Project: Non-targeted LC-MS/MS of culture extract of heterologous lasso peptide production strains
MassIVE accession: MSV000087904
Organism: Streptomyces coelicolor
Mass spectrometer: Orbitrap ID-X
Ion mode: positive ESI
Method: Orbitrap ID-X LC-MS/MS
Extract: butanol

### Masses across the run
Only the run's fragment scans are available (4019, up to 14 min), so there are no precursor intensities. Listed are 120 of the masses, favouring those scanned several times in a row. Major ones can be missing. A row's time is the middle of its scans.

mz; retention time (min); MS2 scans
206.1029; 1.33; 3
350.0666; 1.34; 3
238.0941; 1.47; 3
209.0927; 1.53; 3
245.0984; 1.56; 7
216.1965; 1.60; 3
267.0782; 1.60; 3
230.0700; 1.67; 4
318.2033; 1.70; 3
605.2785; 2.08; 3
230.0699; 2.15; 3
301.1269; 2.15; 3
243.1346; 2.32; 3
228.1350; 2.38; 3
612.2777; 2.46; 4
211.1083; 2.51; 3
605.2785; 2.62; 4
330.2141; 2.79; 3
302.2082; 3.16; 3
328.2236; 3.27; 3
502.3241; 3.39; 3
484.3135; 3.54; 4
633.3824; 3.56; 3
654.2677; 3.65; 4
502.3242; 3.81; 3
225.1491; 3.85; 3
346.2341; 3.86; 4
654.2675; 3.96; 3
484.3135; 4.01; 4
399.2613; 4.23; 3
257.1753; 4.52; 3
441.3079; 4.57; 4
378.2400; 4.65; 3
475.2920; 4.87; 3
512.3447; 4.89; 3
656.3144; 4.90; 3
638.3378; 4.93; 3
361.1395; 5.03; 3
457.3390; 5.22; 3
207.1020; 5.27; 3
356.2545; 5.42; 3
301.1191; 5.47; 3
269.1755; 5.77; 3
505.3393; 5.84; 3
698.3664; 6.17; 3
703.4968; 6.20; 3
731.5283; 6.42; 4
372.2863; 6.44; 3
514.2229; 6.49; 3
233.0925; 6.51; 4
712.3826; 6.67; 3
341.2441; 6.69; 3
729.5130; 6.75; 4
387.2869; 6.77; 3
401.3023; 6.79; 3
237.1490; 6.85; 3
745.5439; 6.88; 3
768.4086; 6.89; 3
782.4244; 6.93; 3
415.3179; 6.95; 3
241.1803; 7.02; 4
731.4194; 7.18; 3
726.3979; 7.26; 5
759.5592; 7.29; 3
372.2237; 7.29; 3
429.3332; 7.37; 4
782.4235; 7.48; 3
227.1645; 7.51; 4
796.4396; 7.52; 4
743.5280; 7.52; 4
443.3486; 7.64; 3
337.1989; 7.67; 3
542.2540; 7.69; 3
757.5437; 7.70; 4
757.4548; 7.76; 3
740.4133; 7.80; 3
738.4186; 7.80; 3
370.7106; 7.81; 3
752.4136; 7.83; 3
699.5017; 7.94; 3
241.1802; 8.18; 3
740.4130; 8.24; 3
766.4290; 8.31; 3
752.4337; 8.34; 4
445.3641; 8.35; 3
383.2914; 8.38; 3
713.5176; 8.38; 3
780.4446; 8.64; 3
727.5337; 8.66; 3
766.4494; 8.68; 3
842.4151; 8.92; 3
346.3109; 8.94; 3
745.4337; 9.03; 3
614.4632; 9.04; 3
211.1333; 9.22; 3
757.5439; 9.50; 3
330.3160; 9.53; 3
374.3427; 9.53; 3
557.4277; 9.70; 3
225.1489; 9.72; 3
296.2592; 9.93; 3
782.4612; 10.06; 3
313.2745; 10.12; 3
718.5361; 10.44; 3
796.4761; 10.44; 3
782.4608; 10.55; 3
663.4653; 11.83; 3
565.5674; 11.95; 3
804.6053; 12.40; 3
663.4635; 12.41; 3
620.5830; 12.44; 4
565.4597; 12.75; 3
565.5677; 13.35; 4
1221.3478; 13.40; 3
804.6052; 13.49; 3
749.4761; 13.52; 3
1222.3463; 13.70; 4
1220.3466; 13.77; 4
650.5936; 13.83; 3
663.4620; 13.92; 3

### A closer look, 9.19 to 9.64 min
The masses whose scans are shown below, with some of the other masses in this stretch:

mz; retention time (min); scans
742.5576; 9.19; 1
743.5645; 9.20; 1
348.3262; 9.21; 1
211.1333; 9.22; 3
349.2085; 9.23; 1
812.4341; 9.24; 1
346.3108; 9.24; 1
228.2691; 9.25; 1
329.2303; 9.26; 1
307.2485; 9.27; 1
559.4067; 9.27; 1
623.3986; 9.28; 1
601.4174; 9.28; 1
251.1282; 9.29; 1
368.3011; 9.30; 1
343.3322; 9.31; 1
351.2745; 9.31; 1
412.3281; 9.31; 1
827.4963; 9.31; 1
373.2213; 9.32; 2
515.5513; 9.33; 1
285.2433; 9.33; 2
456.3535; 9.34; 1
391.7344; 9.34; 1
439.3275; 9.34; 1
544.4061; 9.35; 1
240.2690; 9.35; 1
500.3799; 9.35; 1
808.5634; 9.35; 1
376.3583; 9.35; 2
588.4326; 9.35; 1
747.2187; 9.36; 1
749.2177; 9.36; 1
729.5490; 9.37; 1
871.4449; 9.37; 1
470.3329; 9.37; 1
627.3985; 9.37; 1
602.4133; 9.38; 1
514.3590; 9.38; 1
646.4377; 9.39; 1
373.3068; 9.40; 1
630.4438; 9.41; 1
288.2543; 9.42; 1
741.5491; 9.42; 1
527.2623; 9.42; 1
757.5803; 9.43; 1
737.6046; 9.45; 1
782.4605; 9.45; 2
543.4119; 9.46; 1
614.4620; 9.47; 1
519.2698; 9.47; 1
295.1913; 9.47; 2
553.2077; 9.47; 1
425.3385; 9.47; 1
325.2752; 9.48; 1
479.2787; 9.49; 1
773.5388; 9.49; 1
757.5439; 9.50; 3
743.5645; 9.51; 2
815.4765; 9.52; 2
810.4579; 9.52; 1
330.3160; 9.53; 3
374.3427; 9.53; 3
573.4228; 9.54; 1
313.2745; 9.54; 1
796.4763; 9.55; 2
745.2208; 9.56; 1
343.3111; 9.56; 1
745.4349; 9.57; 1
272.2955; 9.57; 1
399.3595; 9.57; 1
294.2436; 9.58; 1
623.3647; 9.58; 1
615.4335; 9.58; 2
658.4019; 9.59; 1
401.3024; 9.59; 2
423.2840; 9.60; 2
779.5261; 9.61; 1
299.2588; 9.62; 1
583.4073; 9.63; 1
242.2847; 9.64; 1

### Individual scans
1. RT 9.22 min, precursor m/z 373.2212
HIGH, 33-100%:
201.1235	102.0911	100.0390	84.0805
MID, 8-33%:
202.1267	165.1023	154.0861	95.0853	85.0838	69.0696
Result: Fragments with one fitting formula: 165.1023 C9H13N2O+, 154.0861 C8H12NO2+, 100.0390 C4H6NO2+, 95.0853 C7H11+, 84.0805 C5H10N+, 69.0696 C5H9+.

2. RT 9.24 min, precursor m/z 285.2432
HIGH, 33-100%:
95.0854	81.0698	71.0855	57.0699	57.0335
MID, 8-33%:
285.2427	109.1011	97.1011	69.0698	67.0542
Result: C17H34O4, seen as [M+H-H2O]+: MG 14:0.
Peaks: 285.2427 C17H33O3+ (precursor) | 109.1011 C8H13+ | 97.1011 C7H13+ | 95.0854 C7H11+ | 81.0698 C6H9+ | 71.0855 C5H11+ | 69.0698 C5H9+ | 67.0542 C5H7+ | 57.0699 C4H9+ | 57.0335 C3H5O+

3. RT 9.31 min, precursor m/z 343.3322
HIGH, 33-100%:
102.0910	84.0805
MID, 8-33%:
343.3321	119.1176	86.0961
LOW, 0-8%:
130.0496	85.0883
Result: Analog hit: a known compound | CCCCCCCCCCCCCCC(=O)NC(CCCCN)C(=O)O | [M+H]+ | delta -27.9949 | -CO. Formula C20H42N2O2, [M+H]+. Treat the relationship as a lead only.
Peaks: 343.3321 C20H43N2O2+ (precursor) | 119.1176 C5H15N2O+ | 102.0910 C5H12NO+ | 84.0805 C5H10N+

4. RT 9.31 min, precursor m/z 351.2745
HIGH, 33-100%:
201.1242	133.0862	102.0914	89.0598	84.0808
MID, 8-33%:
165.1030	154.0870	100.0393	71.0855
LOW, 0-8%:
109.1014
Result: Fragments with one fitting formula: 165.1030 C9H13N2O+, 154.0870 C8H12NO2+, 133.0862 C6H13O3+, 109.1014 C8H13+, 102.0914 C5H12NO+, 100.0393 C4H6NO2+, 89.0598 C4H9O2+, 84.0808 C5H10N+, 71.0855 C5H11+.

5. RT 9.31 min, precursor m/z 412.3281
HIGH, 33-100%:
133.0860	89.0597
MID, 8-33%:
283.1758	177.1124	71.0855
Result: C20H46NO7+; most likely C20H42O7 as [M+NH4]+. No structure assigned. Estimated probability 0.97. Likely class: Organooxygen compounds.
Ranked candidates for C20H42O7 [M+NH4]+: CCCCCCCCOCCOCCOCCOCCOCCOCCO 47% | CCCCC(CC)COCCOCCOCCOCCOCCOCCO 4% | other 49%
Peaks: 283.1758 C12H27O7+ | 177.1124 C8H17O4+ | 133.0860 C6H13O3+ | 89.0597 C4H9O2+ | 71.0855 C5H11+

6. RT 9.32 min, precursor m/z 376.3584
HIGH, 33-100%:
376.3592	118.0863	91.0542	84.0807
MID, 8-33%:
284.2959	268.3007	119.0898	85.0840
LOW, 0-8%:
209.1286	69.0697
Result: The ion is C25H46NO+. A better scan would help confirm this. Estimated probability 0.96.
Ranked candidates for C25H46NO [M]+: benzyl-(2-hydroxyhexadecyl)-dimethylazanium, CCCCCCCCCCCCCCC(O)C[N+](C)(C)Cc1ccccc1 11% | C[N+](C)(CCCCCCCCCCCCCCCCO)Cc1ccccc1 (in silico) 8% | other 81%
Peaks: 376.3592 C25H46NO+ (precursor) | 284.2959 C18H38NO+ (C7H8 lost) | 268.3007 C18H38N+ | 91.0542 C7H7+ | 84.0807 C5H10N+ | 69.0697 C5H9+

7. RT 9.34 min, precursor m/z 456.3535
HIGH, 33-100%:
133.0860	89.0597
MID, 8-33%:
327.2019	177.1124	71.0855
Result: C22H50NO8+; most likely C22H46O8 as [M+NH4]+. No structure assigned. Estimated probability 1.00.
Ranked candidates for C22H46O8 [M+NH4]+: CCCCCCCCOCCOCCOCCOCCOCCOCCOCCO 47% | CCCCC(CC)COCCOCCOCCOCCOCCOCCOCCO 9% | other 44%
Peaks: 327.2019 C14H31O8+ | 177.1124 C8H17O4+ | 133.0860 C6H13O3+ | 89.0597 C4H9O2+ | 71.0855 C5H11+

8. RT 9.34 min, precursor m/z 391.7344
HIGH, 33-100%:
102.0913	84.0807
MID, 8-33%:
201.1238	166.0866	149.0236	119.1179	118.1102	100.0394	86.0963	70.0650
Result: Fragments with one fitting formula: 166.0866 C9H12NO2+, 119.1179 C5H15N2O+, 102.0913 C5H12NO+, 100.0394 C4H6NO2+, 86.0963 C5H12N+, 84.0807 C5H10N+, 70.0650 C4H8N+.

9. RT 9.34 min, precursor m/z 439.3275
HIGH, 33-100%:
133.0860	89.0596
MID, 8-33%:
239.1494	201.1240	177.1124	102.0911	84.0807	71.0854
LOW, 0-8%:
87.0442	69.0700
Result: Elutes with scan 7, and the two masses fit one molecule, C22H46O8, as [M+NH4]+ there and [M+H]+ here. Without that clue: Fragments with one fitting formula: 133.0860 C6H13O3+, 102.0911 C5H12NO+, 89.0596 C4H9O2+, 87.0442 C4H7O2+, 84.0807 C5H10N+, 71.0854 C5H11+, 69.0700 C5H9+.

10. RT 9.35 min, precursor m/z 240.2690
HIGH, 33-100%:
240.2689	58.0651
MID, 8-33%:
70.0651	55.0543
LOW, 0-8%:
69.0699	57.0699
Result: The ion is C16H34N+. Estimated probability 1.00.
Peaks: 240.2689 C16H34N+ (precursor) | 70.0651 C4H8N+ | 69.0699 C5H9+ | 58.0651 C3H8N+ | 57.0699 C4H9+ | 55.0543 C4H7+

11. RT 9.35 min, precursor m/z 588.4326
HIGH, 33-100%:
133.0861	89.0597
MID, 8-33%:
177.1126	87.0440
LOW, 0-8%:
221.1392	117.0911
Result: C28H62NO11+; most likely C28H58O11 as [M+NH4]+. No structure assigned. Estimated probability 0.96.
Ranked candidates for C28H58O11 [M+NH4]+: CCCCCCCCOCCOCCOCCOCCOCCOCCOCCOCCOCCOCCO 35% | CCCCC(CC)COCCOCCOCCOCCOCCOCCOCCOCCOCCOCCO 7% | other 58%
Peaks: 221.1392 C10H21O5+ | 177.1126 C8H17O4+ | 133.0861 C6H13O3+ | 117.0911 C6H13O2+ | 89.0597 C4H9O2+ | 87.0440 C4H7O2+

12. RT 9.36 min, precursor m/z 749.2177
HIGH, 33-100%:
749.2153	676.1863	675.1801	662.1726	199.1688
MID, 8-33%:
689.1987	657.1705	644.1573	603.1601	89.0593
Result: Neutral losses: C6H10O4 to 603.1601. Fragments with one fitting formula: 89.0593 C4H9O2+.

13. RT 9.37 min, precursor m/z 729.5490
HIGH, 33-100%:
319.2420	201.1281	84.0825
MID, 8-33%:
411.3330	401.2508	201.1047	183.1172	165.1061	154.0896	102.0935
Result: [M+H]+ of C37H72N6O8; a weak lead is CCCCCCCCCCCCCC(=O)N(O)CCCCCNC(=O)CCC(=O)N(O)CCCCCNC(=O)CCC(=O)N(O)CCCCCN or something close to it. Estimated probability 0.57.
Peaks: 411.3330 C22H43N4O3+ | 401.2508 C17H33N6O5+ | 319.2420 C24H31+ | 201.1281 C14H17O+ | 183.1172 C14H15+

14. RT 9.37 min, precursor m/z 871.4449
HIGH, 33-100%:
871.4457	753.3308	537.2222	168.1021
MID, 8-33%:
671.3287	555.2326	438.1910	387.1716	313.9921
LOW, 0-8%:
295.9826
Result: No confident match or formula.

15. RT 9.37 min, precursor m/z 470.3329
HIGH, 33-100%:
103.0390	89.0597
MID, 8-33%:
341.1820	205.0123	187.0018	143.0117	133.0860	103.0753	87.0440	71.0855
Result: C22H48NO9+; most likely C22H44O9 as [M+NH4]+. No structure assigned. Estimated probability 0.97.
Peaks: 341.1820 C14H29O9+ | 133.0860 C6H13O3+ | 103.0753 C5H11O2+ | 103.0390 C4H7O3+ | 89.0597 C4H9O2+ | 87.0440 C4H7O2+ | 71.0855 C5H11+

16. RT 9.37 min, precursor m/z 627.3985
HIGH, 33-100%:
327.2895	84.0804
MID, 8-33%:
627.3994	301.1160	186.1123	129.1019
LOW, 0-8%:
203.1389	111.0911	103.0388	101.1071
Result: Candidate ion formulas, none certain: C29H60N2O10P+ 0.35. Fragments with one fitting formula: 111.0911 C6H11N2+, 84.0804 C5H10N+.

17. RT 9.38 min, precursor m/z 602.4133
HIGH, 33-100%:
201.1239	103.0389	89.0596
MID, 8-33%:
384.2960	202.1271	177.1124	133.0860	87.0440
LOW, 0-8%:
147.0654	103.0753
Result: C28H60NO12+; most likely C28H56O12 as [M+NH4]+. No structure assigned. Estimated probability 0.95.
Ranked candidates for C28H56O12 [M+NH4]+: CCCCCCCCOCCOCCOCCOCCOCCOCCOCCOCCOCCOCC(=O)O 43% | CCCCOCCOCCOCCOCCOCCOCCOCCOCCOCCOCC(=O)OC(C)(C)C 8% | other 49%
Peaks: 177.1124 C8H17O4+ | 147.0654 C6H11O4+ | 133.0860 C6H13O3+ | 103.0753 C5H11O2+ | 103.0389 C4H7O3+ | 89.0596 C4H9O2+ | 87.0440 C4H7O2+

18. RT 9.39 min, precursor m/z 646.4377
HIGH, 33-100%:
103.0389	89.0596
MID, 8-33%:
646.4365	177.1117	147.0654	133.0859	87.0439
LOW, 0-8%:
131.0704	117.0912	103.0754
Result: C30H64NO13+; most likely C30H60O13 as [M+NH4]+. No structure assigned. Estimated probability 0.99.
Ranked candidates for C30H60O13 [M+NH4]+: CCCCCCCCOCCOCCOCCOCCOCCOCCOCCOCCOCCOCCOCC(=O)O 23% | CCCCOCCOCCOCCOCCOCCOCCOCCOCCOCCOCCOCC(=O)OC(C)(C)C 22% | other 55%
Peaks: 646.4365 C30H64NO13+ (precursor) | 177.1117 C8H17O4+ | 147.0654 C6H11O4+ | 133.0859 C6H13O3+ | 131.0704 C6H11O3+ | 117.0912 C6H13O2+ | 103.0754 C5H11O2+ | 103.0389 C4H7O3+ | 89.0596 C4H9O2+ | 87.0439 C4H7O2+

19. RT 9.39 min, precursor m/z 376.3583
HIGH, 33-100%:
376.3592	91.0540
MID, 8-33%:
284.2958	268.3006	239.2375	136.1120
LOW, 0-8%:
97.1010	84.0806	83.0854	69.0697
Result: C25H46NO+; most likely C25H46NO as [M]+. No structure assigned. Estimated probability 0.75.
Ranked candidates for C25H46NO [M]+: CCCCCCCCCCCCCCCC(O)[N+](C)(C)Cc1ccccc1 (in silico) 9% | CCCCCCCCCCCCC(O)CCC[N+](C)(C)Cc1ccccc1 (in silico) 5% | benzyl-(2-hydroxyhexadecan-3-yl)-dimethylazanium, CCCCCCCCCCCCCC(C(C)O)[N+](C)(C)Cc1ccccc1 4% | benzyl-(2-hydroxyhexadecyl)-dimethylazanium, CCCCCCCCCCCCCCC(O)C[N+](C)(C)Cc1ccccc1 3% | other 79%
Peaks: 376.3592 C25H46NO+ (precursor) | 284.2958 C18H38NO+ (C7H8 lost) | 268.3006 C18H38N+ | 239.2375 C16H31O+ | 136.1120 C9H14N+ | 97.1010 C7H13+ | 91.0540 C7H7+ | 84.0806 C5H10N+ | 83.0854 C6H11+ | 69.0697 C5H9+

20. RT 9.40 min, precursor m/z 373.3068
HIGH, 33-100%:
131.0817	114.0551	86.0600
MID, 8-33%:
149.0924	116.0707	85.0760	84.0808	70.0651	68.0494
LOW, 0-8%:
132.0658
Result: C20H41N2O4+; most likely C20H40N2O4 as [M+H]+. No structure assigned. Estimated probability 0.91.
Peaks: 149.0924 C5H13N2O3+ | 132.0658 C5H10NO3+ | 131.0817 C5H11N2O2+ | 116.0707 C5H10NO2+ | 114.0551 C5H8NO2+ | 86.0600 C4H8NO+ | 85.0760 C4H9N2+ | 84.0808 C5H10N+ | 70.0651 C4H8N+ | 68.0494 C4H6N+

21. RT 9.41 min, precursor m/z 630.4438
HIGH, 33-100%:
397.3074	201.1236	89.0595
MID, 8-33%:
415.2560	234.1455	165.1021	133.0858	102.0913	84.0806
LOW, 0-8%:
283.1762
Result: C31H60N5O8+; most likely C31H59N5O8 as [M+H]+. No structure assigned. Estimated probability 0.93. Likely class: Fatty Acyls.
Ranked candidates for C31H59N5O8 [M+H]+: CC(C)CCCCCCCCCC(=O)N(O)CCCCCNC(=O)CCC(=O)N(O)CCCCCNC(=O)CCC(=O)NO (in silico) 14% | CCCCCCCCCCCCC(=O)N(O)CCCCCNC(=O)CCC(=O)N(O)CCCCCNC(=O)CCC(=O)NO (in silico) 7% | other 79%
Peaks: 415.2560 C19H35N4O6+ | 397.3074 C22H41N2O4+ | 234.1455 C9H20N3O4+ | 201.1236 C9H17N2O3+ | 165.1021 C9H13N2O+ | 102.0913 C5H12NO+ | 84.0806 C5H10N+

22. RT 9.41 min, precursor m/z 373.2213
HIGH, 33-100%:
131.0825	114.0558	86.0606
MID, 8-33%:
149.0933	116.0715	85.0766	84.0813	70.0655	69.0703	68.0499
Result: Fragments with one fitting formula: 86.0606 C4H8NO+, 85.0766 C4H9N2+, 84.0813 C5H10N+, 70.0655 C4H8N+, 69.0703 C5H9+, 68.0499 C4H6N+.

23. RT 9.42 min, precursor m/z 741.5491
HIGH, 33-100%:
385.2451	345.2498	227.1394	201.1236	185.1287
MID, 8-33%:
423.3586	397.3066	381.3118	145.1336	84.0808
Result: Fragments with one fitting formula: 145.1336 C7H17N2O+, 84.0808 C5H10N+.

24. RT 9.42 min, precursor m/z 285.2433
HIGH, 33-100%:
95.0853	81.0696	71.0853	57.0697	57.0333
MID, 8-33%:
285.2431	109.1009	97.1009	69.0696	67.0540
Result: The ion is C17H33O3+. Estimated probability 1.00.
Peaks: 285.2431 C17H33O3+ (precursor) | 109.1009 C8H13+ | 97.1009 C7H13+ | 95.0853 C7H11+ | 81.0696 C6H9+ | 71.0853 C5H11+ | 69.0696 C5H9+ | 67.0540 C5H7+ | 57.0697 C4H9+ | 57.0333 C3H5O+

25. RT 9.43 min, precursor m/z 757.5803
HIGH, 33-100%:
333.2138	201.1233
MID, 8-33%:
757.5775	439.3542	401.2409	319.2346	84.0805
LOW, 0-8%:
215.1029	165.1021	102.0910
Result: C39H77N6O8+; most likely C39H76N6O8 as [M+H]+. No structure assigned. Estimated probability 0.95. Likely class: Fatty Acyls.
Ranked candidates for C39H76N6O8 [M+H]+: CCCCCCCCCCCCCCCC(=O)N(O)CCCCCNC(=O)CCC(=O)N(O)CCCCCNC(=O)CCC(=O)N(O)CCCCCN 25% | CCCCCCCCCCCCCCCCCC(=O)N(O)CCCNC(=O)CCC(=O)N(O)CCCCCNC(=O)CCC(=O)N(O)CCCCCN (in silico) 3% | other 72%
Peaks: 757.5775 C39H77N6O8+ (precursor) | 439.3542 C25H47N2O4+ | 333.2138 C14H29N4O5+ | 319.2346 C14H31N4O4+ | 215.1029 C9H15N2O4+ | 201.1233 C9H17N2O3+ | 165.1021 C9H13N2O+ | 102.0910 C5H12NO+ | 84.0805 C5H10N+

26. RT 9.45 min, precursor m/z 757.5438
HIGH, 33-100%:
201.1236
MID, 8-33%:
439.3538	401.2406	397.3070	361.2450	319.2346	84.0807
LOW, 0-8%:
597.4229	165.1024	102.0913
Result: Ion formula probably C38H73N6O9+. Estimated probability 0.58.
Peaks: 597.4229 C31H57N4O7+ | 439.3538 C25H47N2O4+ | 401.2406 C18H33N4O6+ | 361.2450 C16H33N4O5+ | 319.2346 C14H31N4O4+ | 201.1236 C9H17N2O3+ | 165.1024 C9H13N2O+ | 102.0913 C5H12NO+ | 84.0807 C5H10N+

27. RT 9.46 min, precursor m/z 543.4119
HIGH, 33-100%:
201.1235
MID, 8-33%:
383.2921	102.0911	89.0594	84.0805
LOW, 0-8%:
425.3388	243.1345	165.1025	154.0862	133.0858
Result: Candidate ion formulas, none certain: C28H55N4O6+ 0.31. Fragments with one fitting formula: 165.1025 C9H13N2O+, 154.0862 C8H12NO2+, 133.0858 C6H13O3+, 89.0594 C4H9O2+, 84.0805 C5H10N+.

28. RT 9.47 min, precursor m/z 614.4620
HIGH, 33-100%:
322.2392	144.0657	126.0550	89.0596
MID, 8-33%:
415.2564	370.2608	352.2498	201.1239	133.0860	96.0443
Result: Fragments with one fitting formula: 144.0657 C6H10NO3+, 133.0860 C6H13O3+, 126.0550 C6H8NO2+, 96.0443 C5H6NO+, 89.0596 C4H9O2+.

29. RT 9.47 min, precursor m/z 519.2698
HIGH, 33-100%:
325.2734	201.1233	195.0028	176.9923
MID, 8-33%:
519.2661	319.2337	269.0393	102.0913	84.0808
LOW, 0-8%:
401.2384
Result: Fragments with one fitting formula: 102.0913 C5H12NO+, 84.0808 C5H10N+.

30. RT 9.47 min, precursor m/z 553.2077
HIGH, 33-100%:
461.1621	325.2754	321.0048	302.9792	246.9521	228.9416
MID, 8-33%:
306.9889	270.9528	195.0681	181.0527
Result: No annotation.

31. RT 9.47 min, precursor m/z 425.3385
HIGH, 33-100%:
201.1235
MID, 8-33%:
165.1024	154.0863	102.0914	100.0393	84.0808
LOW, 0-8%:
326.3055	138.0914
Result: Ion formula probably C24H45N2O4+. Estimated probability 0.51.
Peaks: 326.3055 C20H40NO2+ (C4H5NO2 lost) | 201.1235 C9H17N2O3+ | 165.1024 C9H13N2O+ | 154.0863 C8H12NO2+ | 138.0914 C8H12NO+ | 102.0914 C5H12NO+ | 100.0393 C4H6NO2+ | 84.0808 C5H10N+

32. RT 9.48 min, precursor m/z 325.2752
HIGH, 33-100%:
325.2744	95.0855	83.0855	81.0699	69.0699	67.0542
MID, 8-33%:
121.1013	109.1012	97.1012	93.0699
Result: The ion is C20H37O3+. Estimated probability 1.00.
Peaks: 325.2744 C20H37O3+ (precursor) | 121.1013 C9H13+ | 109.1012 C8H13+ | 97.1012 C7H13+ | 95.0855 C7H11+ | 93.0699 C7H9+ | 83.0855 C6H11+ | 81.0699 C6H9+ | 69.0699 C5H9+ | 67.0542 C5H7+

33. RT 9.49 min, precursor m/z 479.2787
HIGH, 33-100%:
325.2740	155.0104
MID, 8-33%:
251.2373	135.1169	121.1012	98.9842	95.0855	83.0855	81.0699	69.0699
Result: The ion is C23H44O8P+. Estimated probability 0.91.
Peaks: 325.2740 C20H37O3+ | 251.2373 C17H31O+ | 155.0104 C3H8O5P+ | 135.1169 C10H15+ | 121.1012 C9H13+ | 98.9842 H4O4P+ | 95.0855 C7H11+ | 83.0855 C6H11+ | 81.0699 C6H9+ | 69.0699 C5H9+

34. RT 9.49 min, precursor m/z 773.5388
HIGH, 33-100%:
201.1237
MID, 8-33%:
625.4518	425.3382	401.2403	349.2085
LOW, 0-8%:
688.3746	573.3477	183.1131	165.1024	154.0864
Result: Fragments with one fitting formula: 165.1024 C9H13N2O+, 154.0864 C8H12NO2+.

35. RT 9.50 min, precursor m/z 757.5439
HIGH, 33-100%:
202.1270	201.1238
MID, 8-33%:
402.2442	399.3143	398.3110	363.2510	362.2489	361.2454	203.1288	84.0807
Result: Fragments with one fitting formula: 84.0807 C5H10N+.

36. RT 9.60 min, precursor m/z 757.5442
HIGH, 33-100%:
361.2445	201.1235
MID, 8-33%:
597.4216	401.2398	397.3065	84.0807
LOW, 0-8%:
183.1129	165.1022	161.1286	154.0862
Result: Candidate ion formulas, none certain: C38H73N6O9+ 0.22. Fragments with one fitting formula: 165.1022 C9H13N2O+, 161.1286 C7H17N2O2+, 154.0862 C8H12NO2+, 84.0807 C5H10N+.

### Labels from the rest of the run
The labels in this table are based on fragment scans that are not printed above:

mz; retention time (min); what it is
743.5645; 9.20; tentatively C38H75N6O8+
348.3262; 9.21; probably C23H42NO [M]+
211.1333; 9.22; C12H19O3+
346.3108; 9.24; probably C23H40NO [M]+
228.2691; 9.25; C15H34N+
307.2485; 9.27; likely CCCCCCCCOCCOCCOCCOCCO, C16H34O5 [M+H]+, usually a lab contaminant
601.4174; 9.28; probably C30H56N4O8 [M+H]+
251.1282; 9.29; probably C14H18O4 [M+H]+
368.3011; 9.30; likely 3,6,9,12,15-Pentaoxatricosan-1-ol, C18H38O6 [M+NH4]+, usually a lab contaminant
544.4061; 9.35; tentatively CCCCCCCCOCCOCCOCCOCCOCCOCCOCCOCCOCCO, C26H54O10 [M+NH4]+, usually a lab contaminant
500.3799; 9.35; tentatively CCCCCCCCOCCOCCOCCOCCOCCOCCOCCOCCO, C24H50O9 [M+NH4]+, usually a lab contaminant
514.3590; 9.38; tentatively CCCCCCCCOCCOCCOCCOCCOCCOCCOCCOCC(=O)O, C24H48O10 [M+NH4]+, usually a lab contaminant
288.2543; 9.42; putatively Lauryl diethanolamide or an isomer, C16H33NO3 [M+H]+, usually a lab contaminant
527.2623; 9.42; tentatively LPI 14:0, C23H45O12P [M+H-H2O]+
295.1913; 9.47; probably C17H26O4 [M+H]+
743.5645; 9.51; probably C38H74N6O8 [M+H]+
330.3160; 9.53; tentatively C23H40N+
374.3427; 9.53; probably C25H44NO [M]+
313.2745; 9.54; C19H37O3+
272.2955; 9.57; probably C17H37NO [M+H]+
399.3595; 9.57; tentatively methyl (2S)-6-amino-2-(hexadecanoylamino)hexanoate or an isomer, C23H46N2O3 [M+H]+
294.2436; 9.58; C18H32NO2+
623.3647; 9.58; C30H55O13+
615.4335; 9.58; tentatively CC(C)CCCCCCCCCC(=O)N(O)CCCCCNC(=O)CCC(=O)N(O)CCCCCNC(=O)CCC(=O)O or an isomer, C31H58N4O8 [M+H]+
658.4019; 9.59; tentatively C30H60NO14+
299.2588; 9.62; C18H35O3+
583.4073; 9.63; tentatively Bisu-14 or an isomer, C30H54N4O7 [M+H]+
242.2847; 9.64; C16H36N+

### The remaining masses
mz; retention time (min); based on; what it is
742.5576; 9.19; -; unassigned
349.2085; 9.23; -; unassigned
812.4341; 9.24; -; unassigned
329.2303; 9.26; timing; probably [M+Na]+ of the molecule that gives 307.2485 (likely CCCCCCCCOCCOCCOCCOCCO), usually a lab contaminant
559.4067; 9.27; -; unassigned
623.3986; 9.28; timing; probably [M+Na]+ of the molecule that gives 601.4174 (C30H56N4O8)
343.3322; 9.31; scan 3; probably C20H42N2O2 [M+H]+
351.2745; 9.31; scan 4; unassigned
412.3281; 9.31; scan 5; probably C20H42O7 [M+NH4]+
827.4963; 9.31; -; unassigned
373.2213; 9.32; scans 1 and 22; unassigned
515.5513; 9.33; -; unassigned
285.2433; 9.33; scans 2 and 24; putatively MG 14:0, C17H34O4 [M+H-H2O]+
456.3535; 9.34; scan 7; probably C22H46O8 [M+NH4]+
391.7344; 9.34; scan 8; unassigned
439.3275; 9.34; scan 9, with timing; probably [M+H]+ of the molecule that gives 456.3535 (C22H46O8)
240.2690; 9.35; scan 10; C16H34N+
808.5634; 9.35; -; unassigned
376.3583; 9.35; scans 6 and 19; probably C25H46NO [M]+
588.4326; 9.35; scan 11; probably C28H58O11 [M+NH4]+
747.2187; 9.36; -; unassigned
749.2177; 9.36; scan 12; unassigned
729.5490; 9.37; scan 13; tentatively CCCCCCCCCCCCCC(=O)N(O)CCCCCNC(=O)CCC(=O)N(O)CCCCCNC(=O)CCC(=O)N(O)CCCCCN or an isomer, C37H72N6O8 [M+H]+
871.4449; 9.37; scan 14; unassigned
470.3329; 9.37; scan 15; probably C22H44O9 [M+NH4]+
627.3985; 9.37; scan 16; unassigned
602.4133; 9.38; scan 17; probably C28H56O12 [M+NH4]+
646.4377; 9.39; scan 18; probably C30H60O13 [M+NH4]+
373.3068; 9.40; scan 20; probably C20H40N2O4 [M+H]+
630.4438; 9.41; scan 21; probably C31H59N5O8 [M+H]+
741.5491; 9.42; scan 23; unassigned
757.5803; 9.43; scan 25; probably C39H76N6O8 [M+H]+
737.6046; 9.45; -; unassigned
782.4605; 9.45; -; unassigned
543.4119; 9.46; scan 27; unassigned
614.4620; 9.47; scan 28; unassigned
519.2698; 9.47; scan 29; unassigned
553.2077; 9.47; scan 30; unassigned
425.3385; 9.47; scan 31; tentatively C24H45N2O4+
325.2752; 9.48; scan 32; C20H37O3+
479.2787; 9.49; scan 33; C23H44O8P+
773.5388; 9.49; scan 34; unassigned
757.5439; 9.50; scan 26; tentatively C38H73N6O9+
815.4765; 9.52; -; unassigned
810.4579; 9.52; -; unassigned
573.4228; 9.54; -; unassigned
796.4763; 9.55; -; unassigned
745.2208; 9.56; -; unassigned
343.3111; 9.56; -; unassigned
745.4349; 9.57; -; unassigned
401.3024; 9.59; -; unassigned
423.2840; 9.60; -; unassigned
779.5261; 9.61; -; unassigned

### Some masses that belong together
- At 9.27 min, 2 masses probably come from one molecule, likely CCCCCCCCOCCOCCOCCOCCO (C16H34O5), usually a lab contaminant: 307.2485 [M+H]+ and 329.2303 [M+Na]+.
- At 9.28 min, 2 masses probably come from one molecule, C30H56N4O8: 601.4174 [M+H]+ and 623.3986 [M+Na]+.
- At 9.34 min, 2 masses probably come from one molecule, C22H46O8: 456.3535 [M+NH4]+ and 439.3275 [M+H]+.